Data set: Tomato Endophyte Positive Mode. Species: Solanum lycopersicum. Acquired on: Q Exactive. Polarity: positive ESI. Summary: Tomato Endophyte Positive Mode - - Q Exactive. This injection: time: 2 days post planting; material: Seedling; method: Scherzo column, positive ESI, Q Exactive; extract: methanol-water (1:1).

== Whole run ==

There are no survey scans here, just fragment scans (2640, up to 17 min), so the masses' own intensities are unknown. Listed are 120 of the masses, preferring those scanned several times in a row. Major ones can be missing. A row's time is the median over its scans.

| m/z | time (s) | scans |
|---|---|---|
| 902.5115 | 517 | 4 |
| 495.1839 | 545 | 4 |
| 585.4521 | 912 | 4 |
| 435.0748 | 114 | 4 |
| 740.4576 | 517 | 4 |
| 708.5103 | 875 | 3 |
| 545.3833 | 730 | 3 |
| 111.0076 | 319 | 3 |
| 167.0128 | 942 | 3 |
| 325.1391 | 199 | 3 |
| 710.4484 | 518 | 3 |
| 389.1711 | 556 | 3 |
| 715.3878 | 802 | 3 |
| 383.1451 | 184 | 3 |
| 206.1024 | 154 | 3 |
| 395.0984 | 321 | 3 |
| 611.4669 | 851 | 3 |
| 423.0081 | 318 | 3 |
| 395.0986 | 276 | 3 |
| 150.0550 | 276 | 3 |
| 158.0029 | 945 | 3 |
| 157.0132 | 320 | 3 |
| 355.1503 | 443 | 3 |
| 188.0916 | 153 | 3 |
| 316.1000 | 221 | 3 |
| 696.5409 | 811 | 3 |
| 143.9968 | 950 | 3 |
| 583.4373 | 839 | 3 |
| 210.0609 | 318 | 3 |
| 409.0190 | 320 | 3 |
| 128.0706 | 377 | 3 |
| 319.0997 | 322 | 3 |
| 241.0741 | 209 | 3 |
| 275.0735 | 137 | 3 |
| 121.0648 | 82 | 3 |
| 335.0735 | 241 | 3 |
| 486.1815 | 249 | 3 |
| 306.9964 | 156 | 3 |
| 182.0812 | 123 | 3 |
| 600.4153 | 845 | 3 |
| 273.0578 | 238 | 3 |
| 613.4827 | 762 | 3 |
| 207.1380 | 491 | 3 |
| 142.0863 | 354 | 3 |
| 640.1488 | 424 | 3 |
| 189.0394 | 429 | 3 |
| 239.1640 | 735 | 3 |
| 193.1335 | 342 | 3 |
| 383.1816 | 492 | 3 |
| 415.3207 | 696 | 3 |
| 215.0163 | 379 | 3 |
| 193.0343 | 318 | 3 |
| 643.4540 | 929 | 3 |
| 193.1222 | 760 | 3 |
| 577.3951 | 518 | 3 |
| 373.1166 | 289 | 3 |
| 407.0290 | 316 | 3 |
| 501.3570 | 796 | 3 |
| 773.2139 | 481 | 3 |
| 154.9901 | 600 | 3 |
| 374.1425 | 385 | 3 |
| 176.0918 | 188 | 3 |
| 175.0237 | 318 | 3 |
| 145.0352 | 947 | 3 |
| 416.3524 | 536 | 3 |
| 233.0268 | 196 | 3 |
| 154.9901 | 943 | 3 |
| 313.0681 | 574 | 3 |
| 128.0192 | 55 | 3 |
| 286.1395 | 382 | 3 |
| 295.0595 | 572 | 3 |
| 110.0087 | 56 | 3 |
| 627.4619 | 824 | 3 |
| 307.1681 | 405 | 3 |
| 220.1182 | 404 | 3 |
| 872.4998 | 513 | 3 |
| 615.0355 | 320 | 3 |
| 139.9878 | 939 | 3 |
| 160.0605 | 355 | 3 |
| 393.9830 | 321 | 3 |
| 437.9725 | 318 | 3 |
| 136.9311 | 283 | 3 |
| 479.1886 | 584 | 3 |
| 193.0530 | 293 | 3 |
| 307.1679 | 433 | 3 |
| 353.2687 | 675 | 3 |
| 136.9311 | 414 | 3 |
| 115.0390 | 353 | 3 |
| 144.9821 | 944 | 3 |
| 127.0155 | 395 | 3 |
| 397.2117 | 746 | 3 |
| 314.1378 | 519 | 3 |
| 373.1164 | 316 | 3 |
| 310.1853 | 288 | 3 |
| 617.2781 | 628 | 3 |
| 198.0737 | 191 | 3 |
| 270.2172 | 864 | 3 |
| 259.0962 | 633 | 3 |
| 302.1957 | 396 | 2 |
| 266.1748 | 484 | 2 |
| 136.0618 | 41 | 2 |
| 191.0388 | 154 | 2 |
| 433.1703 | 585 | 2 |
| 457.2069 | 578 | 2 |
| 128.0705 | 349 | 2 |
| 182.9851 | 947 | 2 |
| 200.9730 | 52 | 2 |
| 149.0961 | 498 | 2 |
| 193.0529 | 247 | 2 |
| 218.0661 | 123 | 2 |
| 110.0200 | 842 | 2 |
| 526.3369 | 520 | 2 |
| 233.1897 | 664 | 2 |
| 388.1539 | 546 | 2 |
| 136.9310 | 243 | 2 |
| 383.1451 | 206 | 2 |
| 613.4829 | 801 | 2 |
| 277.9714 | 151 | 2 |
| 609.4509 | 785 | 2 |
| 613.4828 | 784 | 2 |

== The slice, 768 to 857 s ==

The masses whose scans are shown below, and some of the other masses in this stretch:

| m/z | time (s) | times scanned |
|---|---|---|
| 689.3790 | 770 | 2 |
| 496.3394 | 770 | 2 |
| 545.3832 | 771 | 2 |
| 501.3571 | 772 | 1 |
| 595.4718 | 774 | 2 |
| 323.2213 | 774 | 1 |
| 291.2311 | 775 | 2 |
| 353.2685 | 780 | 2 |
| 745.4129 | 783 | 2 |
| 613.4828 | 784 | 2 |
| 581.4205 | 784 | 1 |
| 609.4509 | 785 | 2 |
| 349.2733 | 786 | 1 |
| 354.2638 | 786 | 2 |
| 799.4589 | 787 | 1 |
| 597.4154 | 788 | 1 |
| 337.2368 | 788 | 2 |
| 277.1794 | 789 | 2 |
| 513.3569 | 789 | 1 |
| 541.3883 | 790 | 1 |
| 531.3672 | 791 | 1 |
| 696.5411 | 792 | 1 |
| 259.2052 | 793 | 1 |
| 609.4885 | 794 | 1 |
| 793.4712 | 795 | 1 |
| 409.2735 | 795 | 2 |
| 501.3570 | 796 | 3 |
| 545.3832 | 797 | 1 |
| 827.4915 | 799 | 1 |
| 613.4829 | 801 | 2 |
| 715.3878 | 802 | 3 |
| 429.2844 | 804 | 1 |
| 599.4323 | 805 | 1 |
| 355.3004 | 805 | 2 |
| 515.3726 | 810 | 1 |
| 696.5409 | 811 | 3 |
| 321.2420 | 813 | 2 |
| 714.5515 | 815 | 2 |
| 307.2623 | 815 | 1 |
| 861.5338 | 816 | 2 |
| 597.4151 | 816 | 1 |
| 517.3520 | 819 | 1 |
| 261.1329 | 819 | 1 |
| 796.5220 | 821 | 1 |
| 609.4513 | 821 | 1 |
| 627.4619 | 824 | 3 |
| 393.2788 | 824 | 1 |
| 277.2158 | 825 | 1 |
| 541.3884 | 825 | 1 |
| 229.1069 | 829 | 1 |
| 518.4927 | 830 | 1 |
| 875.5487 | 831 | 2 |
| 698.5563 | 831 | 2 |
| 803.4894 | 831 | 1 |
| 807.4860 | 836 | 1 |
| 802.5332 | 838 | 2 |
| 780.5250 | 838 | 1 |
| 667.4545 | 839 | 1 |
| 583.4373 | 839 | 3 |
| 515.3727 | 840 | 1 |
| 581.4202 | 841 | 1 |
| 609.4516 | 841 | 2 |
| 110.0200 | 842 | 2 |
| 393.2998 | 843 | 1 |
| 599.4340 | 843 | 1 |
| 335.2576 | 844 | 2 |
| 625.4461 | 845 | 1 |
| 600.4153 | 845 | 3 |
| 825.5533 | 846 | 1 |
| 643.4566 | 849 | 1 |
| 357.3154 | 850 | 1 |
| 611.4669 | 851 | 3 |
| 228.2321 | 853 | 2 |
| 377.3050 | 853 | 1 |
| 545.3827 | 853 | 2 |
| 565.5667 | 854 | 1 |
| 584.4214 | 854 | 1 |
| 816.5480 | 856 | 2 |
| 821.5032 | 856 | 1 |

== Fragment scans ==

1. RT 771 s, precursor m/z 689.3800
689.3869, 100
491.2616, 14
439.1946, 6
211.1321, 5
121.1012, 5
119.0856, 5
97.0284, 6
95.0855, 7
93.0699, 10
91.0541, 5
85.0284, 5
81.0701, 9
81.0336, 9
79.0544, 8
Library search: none. Formula: undetermined. Fragments with one fitting formula: 121.1012 C9H13+, 119.0856 C9H11+, 97.0284 C5H5O2+, 95.0855 C7H11+, 93.0699 C7H9+, 91.0541 C7H7+, 85.0284 C4H5O2+, 81.0701 C6H9+, 81.0336 C5H5O+, 79.0544 C6H7+.

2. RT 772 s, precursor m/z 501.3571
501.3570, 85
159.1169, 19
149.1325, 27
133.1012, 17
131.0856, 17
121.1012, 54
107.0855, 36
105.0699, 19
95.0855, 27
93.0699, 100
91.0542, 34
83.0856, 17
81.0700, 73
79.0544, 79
Ion formula probably C31H49O5+.
Peak assignments: 501.3570 C31H49O5+ precursor; 159.1169 C12H15+; 149.1325 C11H17+; 133.1012 C10H13+; 131.0856 C10H11+; 121.1012 C9H13+; 107.0855 C8H11+; 105.0699 C8H9+; 95.0855 C7H11+; 93.0699 C7H9+; 91.0542 C7H7+; 83.0856 C6H11+; 81.0700 C6H9+; 79.0544 C6H7+

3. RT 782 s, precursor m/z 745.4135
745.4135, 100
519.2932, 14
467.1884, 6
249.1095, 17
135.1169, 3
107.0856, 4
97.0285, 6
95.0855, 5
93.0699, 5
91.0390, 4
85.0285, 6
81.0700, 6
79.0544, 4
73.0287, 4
Likely formula C39H62O12 ([M+Na]+, ion C39H62NaO12+).
Peak assignments: 745.4135 C39H62NaO12+ precursor; 467.1884 C21H32NaO10+; 249.1095 C12H18NaO4+; 135.1169 C10H15+; 107.0856 C8H11+; 97.0285 C5H5O2+; 95.0855 C7H11+; 93.0699 C7H9+; 91.0390 C3H7O3+; 85.0285 C4H5O2+; 81.0700 C6H9+; 79.0544 C6H7+; 73.0287 C3H5O2+

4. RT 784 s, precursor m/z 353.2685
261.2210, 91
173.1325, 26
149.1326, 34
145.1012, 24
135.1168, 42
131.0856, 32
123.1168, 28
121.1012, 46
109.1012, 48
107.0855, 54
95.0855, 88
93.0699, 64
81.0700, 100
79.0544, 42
A weak lead: MG 18:3, C21H36O4, [M+H]+.
Peak assignments: 261.2210 C18H29O+ loss of C3H8O3; 173.1325 C13H17+; 149.1326 C11H17+; 145.1012 C11H13+; 135.1168 C10H15+; 131.0856 C10H11+; 123.1168 C9H15+; 121.1012 C9H13+; 109.1012 C8H13+; 107.0855 C8H11+; 95.0855 C7H11+; 93.0699 C7H9+; 81.0700 C6H9+; 79.0544 C6H7+

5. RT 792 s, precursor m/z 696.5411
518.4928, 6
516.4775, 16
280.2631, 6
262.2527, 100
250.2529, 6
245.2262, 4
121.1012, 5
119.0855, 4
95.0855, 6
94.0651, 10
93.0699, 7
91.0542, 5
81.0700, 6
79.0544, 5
A weak lead: HexCer 34:3;O2, C40H73NO8, [M+H]+.
Peak assignments: 518.4928 C34H64NO2+; 516.4775 C34H62NO2+; 280.2631 C18H34NO+; 262.2527 C18H32N+; 250.2529 C17H32N+; 245.2262 C18H29+; 121.1012 C9H13+; 119.0855 C9H11+; 95.0855 C7H11+; 94.0651 C6H8N+; 93.0699 C7H9+; 91.0542 C7H7+; 81.0700 C6H9+; 79.0544 C6H7+

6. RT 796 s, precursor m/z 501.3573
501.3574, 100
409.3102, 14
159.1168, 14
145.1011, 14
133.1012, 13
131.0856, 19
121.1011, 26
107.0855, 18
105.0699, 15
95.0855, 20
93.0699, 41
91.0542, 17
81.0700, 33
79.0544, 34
Ion formula probably C31H49O5+.
Peak assignments: 501.3574 C31H49O5+ precursor; 409.3102 C28H41O2+ loss of C3H8O3; 159.1168 C12H15+; 145.1011 C11H13+; 133.1012 C10H13+; 131.0856 C10H11+; 121.1011 C9H13+; 107.0855 C8H11+; 105.0699 C8H9+; 95.0855 C7H11+; 93.0699 C7H9+; 91.0542 C7H7+; 81.0700 C6H9+; 79.0544 C6H7+

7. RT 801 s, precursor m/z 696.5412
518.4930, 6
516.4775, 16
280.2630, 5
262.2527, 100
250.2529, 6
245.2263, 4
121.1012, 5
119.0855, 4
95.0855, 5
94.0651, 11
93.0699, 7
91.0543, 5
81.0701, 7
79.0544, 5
A weak lead: HexCer 34:3;O2, C40H73NO8, [M+H]+.
Peak assignments: 518.4930 C34H64NO2+; 516.4775 C34H62NO2+; 280.2630 C18H34NO+; 262.2527 C18H32N+; 250.2529 C17H32N+; 245.2263 C18H29+; 121.1012 C9H13+; 119.0855 C9H11+; 95.0855 C7H11+; 94.0651 C6H8N+; 93.0699 C7H9+; 91.0543 C7H7+; 81.0701 C6H9+; 79.0544 C6H7+

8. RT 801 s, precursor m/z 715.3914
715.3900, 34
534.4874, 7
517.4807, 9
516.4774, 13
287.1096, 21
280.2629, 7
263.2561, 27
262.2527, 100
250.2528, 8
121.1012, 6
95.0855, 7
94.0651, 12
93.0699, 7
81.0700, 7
Ion formula probably C34H60NaO14+. Some main peaks are unassigned, so the spectrum may be mixed.

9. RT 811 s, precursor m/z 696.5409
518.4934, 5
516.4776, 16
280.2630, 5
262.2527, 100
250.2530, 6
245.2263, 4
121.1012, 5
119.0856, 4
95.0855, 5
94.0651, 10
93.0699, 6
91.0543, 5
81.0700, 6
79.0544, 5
A weak lead: HexCer 34:3;O2, C40H73NO8, [M+H]+.
Peak assignments: 518.4934 C34H64NO2+; 516.4776 C34H62NO2+; 280.2630 C18H34NO+; 262.2527 C18H32N+; 250.2530 C17H32N+; 245.2263 C18H29+; 121.1012 C9H13+; 119.0856 C9H11+; 95.0855 C7H11+; 94.0651 C6H8N+; 93.0699 C7H9+; 91.0543 C7H7+; 81.0700 C6H9+; 79.0544 C6H7+

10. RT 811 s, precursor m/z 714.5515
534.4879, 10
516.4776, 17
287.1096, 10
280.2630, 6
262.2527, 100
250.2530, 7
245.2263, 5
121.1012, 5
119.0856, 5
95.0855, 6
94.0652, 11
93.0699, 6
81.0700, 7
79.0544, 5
A weak lead: HexCer 34:2;O3, C40H75NO9, [M+H]+.
Peak assignments: 534.4879 C34H64NO3+; 516.4776 C34H62NO2+; 280.2630 C18H34NO+; 262.2527 C18H32N+; 250.2530 C17H32N+; 245.2263 C18H29+; 121.1012 C9H13+; 119.0856 C9H11+; 95.0855 C7H11+; 94.0652 C6H8N+; 93.0699 C7H9+; 81.0700 C6H9+; 79.0544 C6H7+

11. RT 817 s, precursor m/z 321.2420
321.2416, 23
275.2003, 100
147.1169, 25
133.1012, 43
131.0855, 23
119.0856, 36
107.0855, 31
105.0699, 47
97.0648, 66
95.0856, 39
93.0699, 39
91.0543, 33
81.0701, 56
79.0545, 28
A weak lead: FA 18:4;O ethyl ester, C20H32O3, [M+H]+.
Peak assignments: 321.2416 C20H33O3+ precursor; 275.2003 C18H27O2+ loss of C2H6O; 147.1169 C11H15+; 133.1012 C10H13+; 131.0855 C10H11+; 119.0856 C9H11+; 107.0855 C8H11+; 105.0699 C8H9+; 97.0648 C6H9O+; 95.0856 C7H11+; 93.0699 C7H9+; 91.0543 C7H7+; 81.0701 C6H9+; 79.0545 C6H7+

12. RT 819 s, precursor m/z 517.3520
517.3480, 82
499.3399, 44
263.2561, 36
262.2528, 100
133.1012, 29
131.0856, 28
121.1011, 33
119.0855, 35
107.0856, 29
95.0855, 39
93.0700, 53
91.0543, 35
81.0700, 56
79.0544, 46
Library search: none. Formula: undetermined. Fragments with one fitting formula: 133.1012 C10H13+, 131.0856 C10H11+, 121.1011 C9H13+, 119.0855 C9H11+, 107.0856 C8H11+, 95.0855 C7H11+, 93.0700 C7H9+, 91.0543 C7H7+, 81.0700 C6H9+, 79.0544 C6H7+.

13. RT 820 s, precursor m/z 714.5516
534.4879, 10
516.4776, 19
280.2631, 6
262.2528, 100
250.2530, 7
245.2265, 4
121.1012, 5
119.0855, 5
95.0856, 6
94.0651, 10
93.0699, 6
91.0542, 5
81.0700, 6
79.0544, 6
A weak lead: HexCer 34:2;O3, C40H75NO9, [M+H]+.
Peak assignments: 534.4879 C34H64NO3+; 516.4776 C34H62NO2+; 280.2631 C18H34NO+; 262.2528 C18H32N+; 250.2530 C17H32N+; 245.2265 C18H29+; 121.1012 C9H13+; 119.0855 C9H11+; 95.0856 C7H11+; 94.0651 C6H8N+; 93.0699 C7H9+; 91.0542 C7H7+; 81.0700 C6H9+; 79.0544 C6H7+

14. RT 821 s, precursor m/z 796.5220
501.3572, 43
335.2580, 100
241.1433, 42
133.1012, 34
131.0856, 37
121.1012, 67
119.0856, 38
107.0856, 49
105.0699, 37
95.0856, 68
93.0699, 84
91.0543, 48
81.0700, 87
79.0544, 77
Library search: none. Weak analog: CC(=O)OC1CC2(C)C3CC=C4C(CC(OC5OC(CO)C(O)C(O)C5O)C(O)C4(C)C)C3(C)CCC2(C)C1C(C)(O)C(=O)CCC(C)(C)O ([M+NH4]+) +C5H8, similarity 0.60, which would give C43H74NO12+. Formula: undetermined. Fragments with one fitting formula: 133.1012 C10H13+, 131.0856 C10H11+, 121.1012 C9H13+, 119.0856 C9H11+, 107.0856 C8H11+, 105.0699 C8H9+, 95.0856 C7H11+, 93.0699 C7H9+, 91.0543 C7H7+, 81.0700 C6H9+, 79.0544 C6H7+.

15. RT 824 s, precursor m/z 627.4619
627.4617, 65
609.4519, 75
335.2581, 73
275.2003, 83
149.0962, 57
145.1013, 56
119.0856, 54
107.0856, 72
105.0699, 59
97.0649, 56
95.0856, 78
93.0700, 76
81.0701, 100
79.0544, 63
Ion formula probably C39H63O6+.
Peak assignments: 627.4617 C39H63O6+ precursor; 609.4519 C39H61O5+ loss of H2O; 335.2581 C21H35O3+; 275.2003 C18H27O2+; 149.0962 C10H13O+; 145.1013 C11H13+; 119.0856 C9H11+; 107.0856 C8H11+; 105.0699 C8H9+; 97.0649 C6H9O+; 95.0856 C7H11+; 93.0700 C7H9+; 81.0701 C6H9+; 79.0544 C6H7+

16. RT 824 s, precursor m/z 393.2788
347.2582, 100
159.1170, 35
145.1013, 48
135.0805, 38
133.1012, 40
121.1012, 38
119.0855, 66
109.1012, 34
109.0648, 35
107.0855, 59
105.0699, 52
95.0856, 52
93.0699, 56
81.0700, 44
Ion formula probably C27H37O2+.
Peak assignments: 159.1170 C12H15+; 145.1013 C11H13+; 135.0805 C9H11O+; 133.1012 C10H13+; 121.1012 C9H13+; 119.0855 C9H11+; 109.1012 C8H13+; 109.0648 C7H9O+; 107.0855 C8H11+; 105.0699 C8H9+; 95.0856 C7H11+; 93.0699 C7H9+; 81.0700 C6H9+
Chance of each structure for C27H36O2 [M+H]+: 3-hydroxy-10'-apo-alpha-carotenal, CC(C=CC=O)=CC=CC=C(C)C=CC=C(C)C=CC1C(C)=CC(O)CC1(C)C: 0.44; CC(C=CC=O)=CC=CC=C(C)C=CC=C(C)C1C=C2C(C)(C)CCCC2(C)O1: 0.09; other: 0.47

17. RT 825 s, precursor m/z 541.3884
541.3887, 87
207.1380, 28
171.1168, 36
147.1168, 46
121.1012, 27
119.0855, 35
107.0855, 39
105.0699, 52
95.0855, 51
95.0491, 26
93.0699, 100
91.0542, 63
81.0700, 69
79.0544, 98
Ion formula probably C34H53O5+.
Peak assignments: 541.3887 C34H53O5+ precursor; 207.1380 C13H19O2+; 171.1168 C13H15+; 147.1168 C11H15+; 121.1012 C9H13+; 119.0855 C9H11+; 107.0855 C8H11+; 105.0699 C8H9+; 95.0855 C7H11+; 95.0491 C6H7O+; 93.0699 C7H9+; 91.0542 C7H7+; 81.0700 C6H9+; 79.0544 C6H7+

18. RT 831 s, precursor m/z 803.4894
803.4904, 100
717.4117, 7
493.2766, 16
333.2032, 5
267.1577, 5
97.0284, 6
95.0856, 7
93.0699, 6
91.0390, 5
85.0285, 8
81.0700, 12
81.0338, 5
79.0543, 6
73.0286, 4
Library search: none. Formula: undetermined. Fragments with one fitting formula: 97.0284 C5H5O2+, 95.0856 C7H11+, 93.0699 C7H9+, 91.0390 C3H7O3+, 85.0285 C4H5O2+, 81.0700 C6H9+, 81.0338 C5H5O+, 79.0543 C6H7+, 73.0286 C3H5O2+.

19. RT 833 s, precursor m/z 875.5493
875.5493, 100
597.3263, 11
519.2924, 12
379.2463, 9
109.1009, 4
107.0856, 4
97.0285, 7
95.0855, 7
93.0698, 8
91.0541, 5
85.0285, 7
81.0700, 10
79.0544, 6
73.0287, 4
Likely formula C47H80O13 ([M+Na]+, ion C47H80NaO13+).
Peak assignments: 875.5493 C47H80NaO13+ precursor; 519.2924 C27H44NaO8+; 109.1009 C8H13+; 107.0856 C8H11+; 97.0285 C5H5O2+; 95.0855 C7H11+; 93.0698 C7H9+; 91.0541 C7H7+; 85.0285 C4H5O2+; 81.0700 C6H9+; 79.0544 C6H7+; 73.0287 C3H5O2+

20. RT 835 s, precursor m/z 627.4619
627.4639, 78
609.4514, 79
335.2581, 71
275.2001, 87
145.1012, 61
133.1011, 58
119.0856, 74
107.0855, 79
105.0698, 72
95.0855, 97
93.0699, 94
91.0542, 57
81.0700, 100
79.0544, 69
Ion formula probably C39H63O6+.
Peak assignments: 627.4639 C39H63O6+ precursor; 609.4514 C39H61O5+ loss of H2O; 335.2581 C21H35O3+; 275.2001 C18H27O2+; 145.1012 C11H13+; 133.1011 C10H13+; 119.0856 C9H11+; 107.0855 C8H11+; 105.0698 C8H9+; 95.0855 C7H11+; 93.0699 C7H9+; 91.0542 C7H7+; 81.0700 C6H9+; 79.0544 C6H7+

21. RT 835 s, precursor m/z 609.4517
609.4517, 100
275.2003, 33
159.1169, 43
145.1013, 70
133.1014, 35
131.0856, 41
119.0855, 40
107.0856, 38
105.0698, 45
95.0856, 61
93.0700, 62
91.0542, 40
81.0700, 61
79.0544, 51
Ion formula probably C39H61O5+.
Peak assignments: 609.4517 C39H61O5+ precursor; 275.2003 C18H27O2+; 159.1169 C12H15+; 145.1013 C11H13+; 133.1014 C10H13+; 131.0856 C10H11+; 119.0855 C9H11+; 107.0856 C8H11+; 105.0698 C8H9+; 95.0856 C7H11+; 93.0700 C7H9+; 91.0542 C7H7+; 81.0700 C6H9+; 79.0544 C6H7+

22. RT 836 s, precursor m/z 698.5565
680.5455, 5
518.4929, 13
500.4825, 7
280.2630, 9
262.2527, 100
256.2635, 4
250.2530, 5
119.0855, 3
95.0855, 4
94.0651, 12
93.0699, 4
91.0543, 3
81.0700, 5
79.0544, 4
Likely formula C40H75NO8 ([M+H]+, ion C40H76NO8+).
Peak assignments: 680.5455 C40H74NO7+ loss of H2O; 518.4929 C34H64NO2+; 500.4825 C34H62NO+; 280.2630 C18H34NO+; 262.2527 C18H32N+; 250.2530 C17H32N+; 95.0855 C7H11+; 94.0651 C6H8N+; 93.0699 C7H9+; 81.0700 C6H9+

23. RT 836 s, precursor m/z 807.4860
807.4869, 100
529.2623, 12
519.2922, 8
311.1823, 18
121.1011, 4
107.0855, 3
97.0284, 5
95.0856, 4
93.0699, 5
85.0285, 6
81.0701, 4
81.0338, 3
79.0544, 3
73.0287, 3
Ion formula probably C42H72NaO13+.
Peak assignments: 807.4869 C42H72NaO13+ precursor; 519.2922 C27H44NaO8+; 311.1823 C15H28NaO5+; 121.1011 C9H13+; 107.0855 C8H11+; 97.0284 C5H5O2+; 95.0856 C7H11+; 93.0699 C7H9+; 85.0285 C4H5O2+; 81.0701 C6H9+; 81.0338 C5H5O+; 79.0544 C6H7+; 73.0287 C3H5O2+

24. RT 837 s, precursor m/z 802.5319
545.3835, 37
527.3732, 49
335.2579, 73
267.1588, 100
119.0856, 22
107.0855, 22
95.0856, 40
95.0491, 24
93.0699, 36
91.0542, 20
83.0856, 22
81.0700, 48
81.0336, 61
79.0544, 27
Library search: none. Formula: undetermined. Fragments with one fitting formula: 119.0856 C9H11+, 107.0855 C8H11+, 95.0856 C7H11+, 95.0491 C6H7O+, 93.0699 C7H9+, 91.0542 C7H7+, 83.0856 C6H11+, 81.0700 C6H9+, 81.0336 C5H5O+, 79.0544 C6H7+.

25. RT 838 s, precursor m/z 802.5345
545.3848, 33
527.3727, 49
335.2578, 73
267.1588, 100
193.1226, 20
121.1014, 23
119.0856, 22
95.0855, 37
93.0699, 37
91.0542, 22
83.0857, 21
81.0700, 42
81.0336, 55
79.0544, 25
Probably PC 36:5, C44H78NO8P, as [M+Na]+. Another ion of the same compound would help confirm this.
Peak assignments: 335.2578 C21H35O3+; 267.1588 C15H23O4+; 193.1226 C12H17O2+; 121.1014 C9H13+; 119.0856 C9H11+; 95.0855 C7H11+; 93.0699 C7H9+; 91.0542 C7H7+; 83.0857 C6H11+; 81.0700 C6H9+; 81.0336 C5H5O+; 79.0544 C6H7+

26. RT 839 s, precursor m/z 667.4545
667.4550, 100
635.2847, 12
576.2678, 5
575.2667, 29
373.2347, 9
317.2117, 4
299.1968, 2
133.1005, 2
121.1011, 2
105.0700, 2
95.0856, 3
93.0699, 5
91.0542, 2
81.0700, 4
Ion formula probably C39H64NaO7+. Another ion of the same compound would help confirm this.

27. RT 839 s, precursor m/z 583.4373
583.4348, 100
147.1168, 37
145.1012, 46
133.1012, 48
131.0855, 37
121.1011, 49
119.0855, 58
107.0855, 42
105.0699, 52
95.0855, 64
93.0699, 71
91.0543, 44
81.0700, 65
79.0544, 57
Ion formula probably C37H59O5+. This scan alone may not settle the call.
Peak assignments: 583.4348 C37H59O5+ precursor; 147.1168 C11H15+; 145.1012 C11H13+; 133.1012 C10H13+; 131.0855 C10H11+; 121.1011 C9H13+; 119.0855 C9H11+; 107.0855 C8H11+; 105.0699 C8H9+; 95.0855 C7H11+; 93.0699 C7H9+; 91.0543 C7H7+; 81.0700 C6H9+; 79.0544 C6H7+

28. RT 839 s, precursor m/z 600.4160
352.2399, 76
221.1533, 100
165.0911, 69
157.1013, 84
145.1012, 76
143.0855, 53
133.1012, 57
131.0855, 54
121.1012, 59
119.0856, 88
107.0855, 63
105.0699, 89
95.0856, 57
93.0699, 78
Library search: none. Formula candidates: C36H59NO4P+ 0.09. Fragments with one fitting formula: 157.1013 C12H13+, 145.1012 C11H13+, 143.0855 C11H11+, 133.1012 C10H13+, 131.0855 C10H11+, 121.1012 C9H13+, 119.0856 C9H11+, 107.0855 C8H11+, 105.0699 C8H9+, 95.0856 C7H11+, 93.0699 C7H9+.

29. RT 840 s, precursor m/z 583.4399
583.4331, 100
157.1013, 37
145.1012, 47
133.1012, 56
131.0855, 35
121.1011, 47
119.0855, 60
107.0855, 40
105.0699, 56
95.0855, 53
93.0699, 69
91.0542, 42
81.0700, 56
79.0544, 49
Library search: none. Formula candidates: C30H63O10+ 0.36. Fragments with one fitting formula: 157.1013 C12H13+, 145.1012 C11H13+, 133.1012 C10H13+, 131.0855 C10H11+, 121.1011 C9H13+, 119.0855 C9H11+, 107.0855 C8H11+, 105.0699 C8H9+, 95.0855 C7H11+, 93.0699 C7H9+, 91.0542 C7H7+, 81.0700 C6H9+, 79.0544 C6H7+.

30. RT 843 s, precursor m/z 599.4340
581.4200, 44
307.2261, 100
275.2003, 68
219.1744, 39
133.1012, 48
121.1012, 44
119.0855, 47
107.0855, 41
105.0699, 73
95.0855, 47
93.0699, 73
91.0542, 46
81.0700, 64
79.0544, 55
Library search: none. Formula candidates: C30H63O11+ 0.43; C34H63O6S+ 0.12. Fragments with one fitting formula: 133.1012 C10H13+, 121.1012 C9H13+, 119.0855 C9H11+, 107.0855 C8H11+, 105.0699 C8H9+, 95.0855 C7H11+, 93.0699 C7H9+, 91.0542 C7H7+, 81.0700 C6H9+, 79.0544 C6H7+.

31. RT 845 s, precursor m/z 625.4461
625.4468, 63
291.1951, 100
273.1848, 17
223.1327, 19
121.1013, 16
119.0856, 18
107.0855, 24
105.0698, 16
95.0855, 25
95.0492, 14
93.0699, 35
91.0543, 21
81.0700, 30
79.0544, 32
Ion formula probably C39H61O6+.
Peak assignments: 625.4468 C39H61O6+ precursor; 291.1951 C18H27O3+; 273.1848 C18H25O2+; 223.1327 C13H19O3+; 121.1013 C9H13+; 119.0856 C9H11+; 107.0855 C8H11+; 105.0698 C8H9+; 95.0855 C7H11+; 95.0492 C6H7O+; 93.0699 C7H9+; 91.0543 C7H7+; 81.0700 C6H9+; 79.0544 C6H7+

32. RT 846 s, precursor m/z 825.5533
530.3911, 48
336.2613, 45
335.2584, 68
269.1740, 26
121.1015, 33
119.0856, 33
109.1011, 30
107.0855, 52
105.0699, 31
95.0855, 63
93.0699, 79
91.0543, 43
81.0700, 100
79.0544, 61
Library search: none. Formula: undetermined. Fragments with one fitting formula: 121.1015 C9H13+, 119.0856 C9H11+, 109.1011 C8H13+, 107.0855 C8H11+, 105.0699 C8H9+, 95.0855 C7H11+, 93.0699 C7H9+, 91.0543 C7H7+, 81.0700 C6H9+, 79.0544 C6H7+.

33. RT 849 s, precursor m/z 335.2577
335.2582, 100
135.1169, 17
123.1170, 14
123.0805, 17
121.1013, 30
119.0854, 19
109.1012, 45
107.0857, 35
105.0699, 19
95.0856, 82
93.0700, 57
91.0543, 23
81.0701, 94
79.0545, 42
The ion is C21H35O3+.
Peak assignments: 335.2582 C21H35O3+ precursor; 135.1169 C10H15+; 123.1170 C9H15+; 123.0805 C8H11O+; 121.1013 C9H13+; 119.0854 C9H11+; 109.1012 C8H13+; 107.0857 C8H11+; 105.0699 C8H9+; 95.0856 C7H11+; 93.0700 C7H9+; 91.0543 C7H7+; 81.0701 C6H9+; 79.0545 C6H7+

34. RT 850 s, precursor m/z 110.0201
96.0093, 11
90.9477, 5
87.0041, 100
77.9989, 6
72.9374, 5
Reads as inorganic or metal-containing ion.

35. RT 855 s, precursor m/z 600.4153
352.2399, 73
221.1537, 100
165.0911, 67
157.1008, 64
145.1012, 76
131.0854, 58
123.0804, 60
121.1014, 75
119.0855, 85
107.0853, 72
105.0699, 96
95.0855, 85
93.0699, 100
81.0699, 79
Ion formula probably C40H55O4+. What was isolated is the M+1 isotope of that ion.

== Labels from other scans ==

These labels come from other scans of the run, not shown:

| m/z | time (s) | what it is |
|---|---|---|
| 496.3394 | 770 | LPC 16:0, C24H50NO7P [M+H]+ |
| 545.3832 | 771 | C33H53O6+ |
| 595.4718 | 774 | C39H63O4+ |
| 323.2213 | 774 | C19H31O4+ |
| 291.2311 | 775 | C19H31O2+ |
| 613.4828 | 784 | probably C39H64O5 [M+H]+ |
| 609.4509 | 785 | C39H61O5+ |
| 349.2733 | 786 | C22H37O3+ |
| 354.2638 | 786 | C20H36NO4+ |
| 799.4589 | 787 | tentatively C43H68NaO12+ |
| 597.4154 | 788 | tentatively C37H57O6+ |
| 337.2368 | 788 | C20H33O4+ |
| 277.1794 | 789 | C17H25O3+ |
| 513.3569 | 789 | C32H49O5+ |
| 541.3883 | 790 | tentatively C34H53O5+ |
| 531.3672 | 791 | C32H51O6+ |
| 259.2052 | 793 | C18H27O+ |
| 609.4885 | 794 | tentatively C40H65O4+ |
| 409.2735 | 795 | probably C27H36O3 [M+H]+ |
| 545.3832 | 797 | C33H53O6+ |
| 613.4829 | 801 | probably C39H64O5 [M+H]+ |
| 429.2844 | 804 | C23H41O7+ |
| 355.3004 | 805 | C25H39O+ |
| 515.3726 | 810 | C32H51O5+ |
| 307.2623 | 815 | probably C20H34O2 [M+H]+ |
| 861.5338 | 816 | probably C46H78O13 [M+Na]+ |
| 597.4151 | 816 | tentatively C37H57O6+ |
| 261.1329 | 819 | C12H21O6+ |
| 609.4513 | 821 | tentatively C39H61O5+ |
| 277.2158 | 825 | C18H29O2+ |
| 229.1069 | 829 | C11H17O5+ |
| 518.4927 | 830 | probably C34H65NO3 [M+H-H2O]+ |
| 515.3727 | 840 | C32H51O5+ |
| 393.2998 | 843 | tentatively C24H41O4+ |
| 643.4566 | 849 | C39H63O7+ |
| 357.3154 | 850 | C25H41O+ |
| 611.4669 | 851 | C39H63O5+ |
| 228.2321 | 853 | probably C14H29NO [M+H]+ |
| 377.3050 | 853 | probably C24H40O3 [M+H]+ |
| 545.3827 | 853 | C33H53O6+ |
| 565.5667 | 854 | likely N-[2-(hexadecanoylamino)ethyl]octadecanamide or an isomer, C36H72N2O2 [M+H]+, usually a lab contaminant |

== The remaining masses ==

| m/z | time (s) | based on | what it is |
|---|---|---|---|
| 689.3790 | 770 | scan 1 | no label |
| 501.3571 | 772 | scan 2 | tentatively C31H49O5+ |
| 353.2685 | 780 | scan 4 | tentatively MG 18:3, C21H36O4 [M+H]+ |
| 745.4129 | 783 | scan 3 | probably C39H62O12 [M+Na]+ |
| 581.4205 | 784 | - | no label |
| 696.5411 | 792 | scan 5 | tentatively HexCer 34:3;O2, C40H73NO8 [M+H]+ |
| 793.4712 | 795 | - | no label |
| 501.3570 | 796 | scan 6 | tentatively C31H49O5+ |
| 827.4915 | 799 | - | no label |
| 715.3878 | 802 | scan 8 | tentatively C34H60NaO14+ (the spectrum may be mixed) |
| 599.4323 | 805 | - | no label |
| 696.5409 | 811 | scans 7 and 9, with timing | tentatively HexCer 34:3;O2, C40H73NO8 [M+H]+, though it may just be [M+H-H2O]+ of the molecule that gives 714.5515 (tentatively HexCer 34:2;O3) |
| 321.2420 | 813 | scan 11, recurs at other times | tentatively FA 18:4;O ethyl ester, C20H32O3 [M+H]+ (perhaps background, or a peak's tail) |
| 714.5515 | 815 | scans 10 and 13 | tentatively HexCer 34:2;O3, C40H75NO9 [M+H]+ |
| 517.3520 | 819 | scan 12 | no label |
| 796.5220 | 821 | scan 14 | no label |
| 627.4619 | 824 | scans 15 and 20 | tentatively C39H63O6+ |
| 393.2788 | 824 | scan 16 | tentatively C27H37O2+ |
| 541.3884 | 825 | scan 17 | tentatively C34H53O5+ |
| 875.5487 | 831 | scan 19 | probably C47H80O13 [M+Na]+ |
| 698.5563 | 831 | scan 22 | probably C40H75NO8 [M+H]+ |
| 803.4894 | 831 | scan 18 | no label |
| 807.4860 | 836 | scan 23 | tentatively C42H72NaO13+ |
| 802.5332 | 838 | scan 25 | likely PC 36:5, C44H78NO8P [M+Na]+ |
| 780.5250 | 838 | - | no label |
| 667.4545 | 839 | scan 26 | tentatively C39H64NaO7+ |
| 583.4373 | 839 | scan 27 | tentatively C37H59O5+ |
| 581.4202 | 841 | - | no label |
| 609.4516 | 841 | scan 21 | tentatively C39H61O5+ |
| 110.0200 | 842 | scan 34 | probably an inorganic or metal-containing ion |
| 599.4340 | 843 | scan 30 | no label |
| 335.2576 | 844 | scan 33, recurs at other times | C21H35O3+ (perhaps background, or a peak's tail) |
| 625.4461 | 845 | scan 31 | tentatively C39H61O6+ |
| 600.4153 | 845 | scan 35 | perhaps an isotope peak of C40H55O4+ |
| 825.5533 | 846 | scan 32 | no label |
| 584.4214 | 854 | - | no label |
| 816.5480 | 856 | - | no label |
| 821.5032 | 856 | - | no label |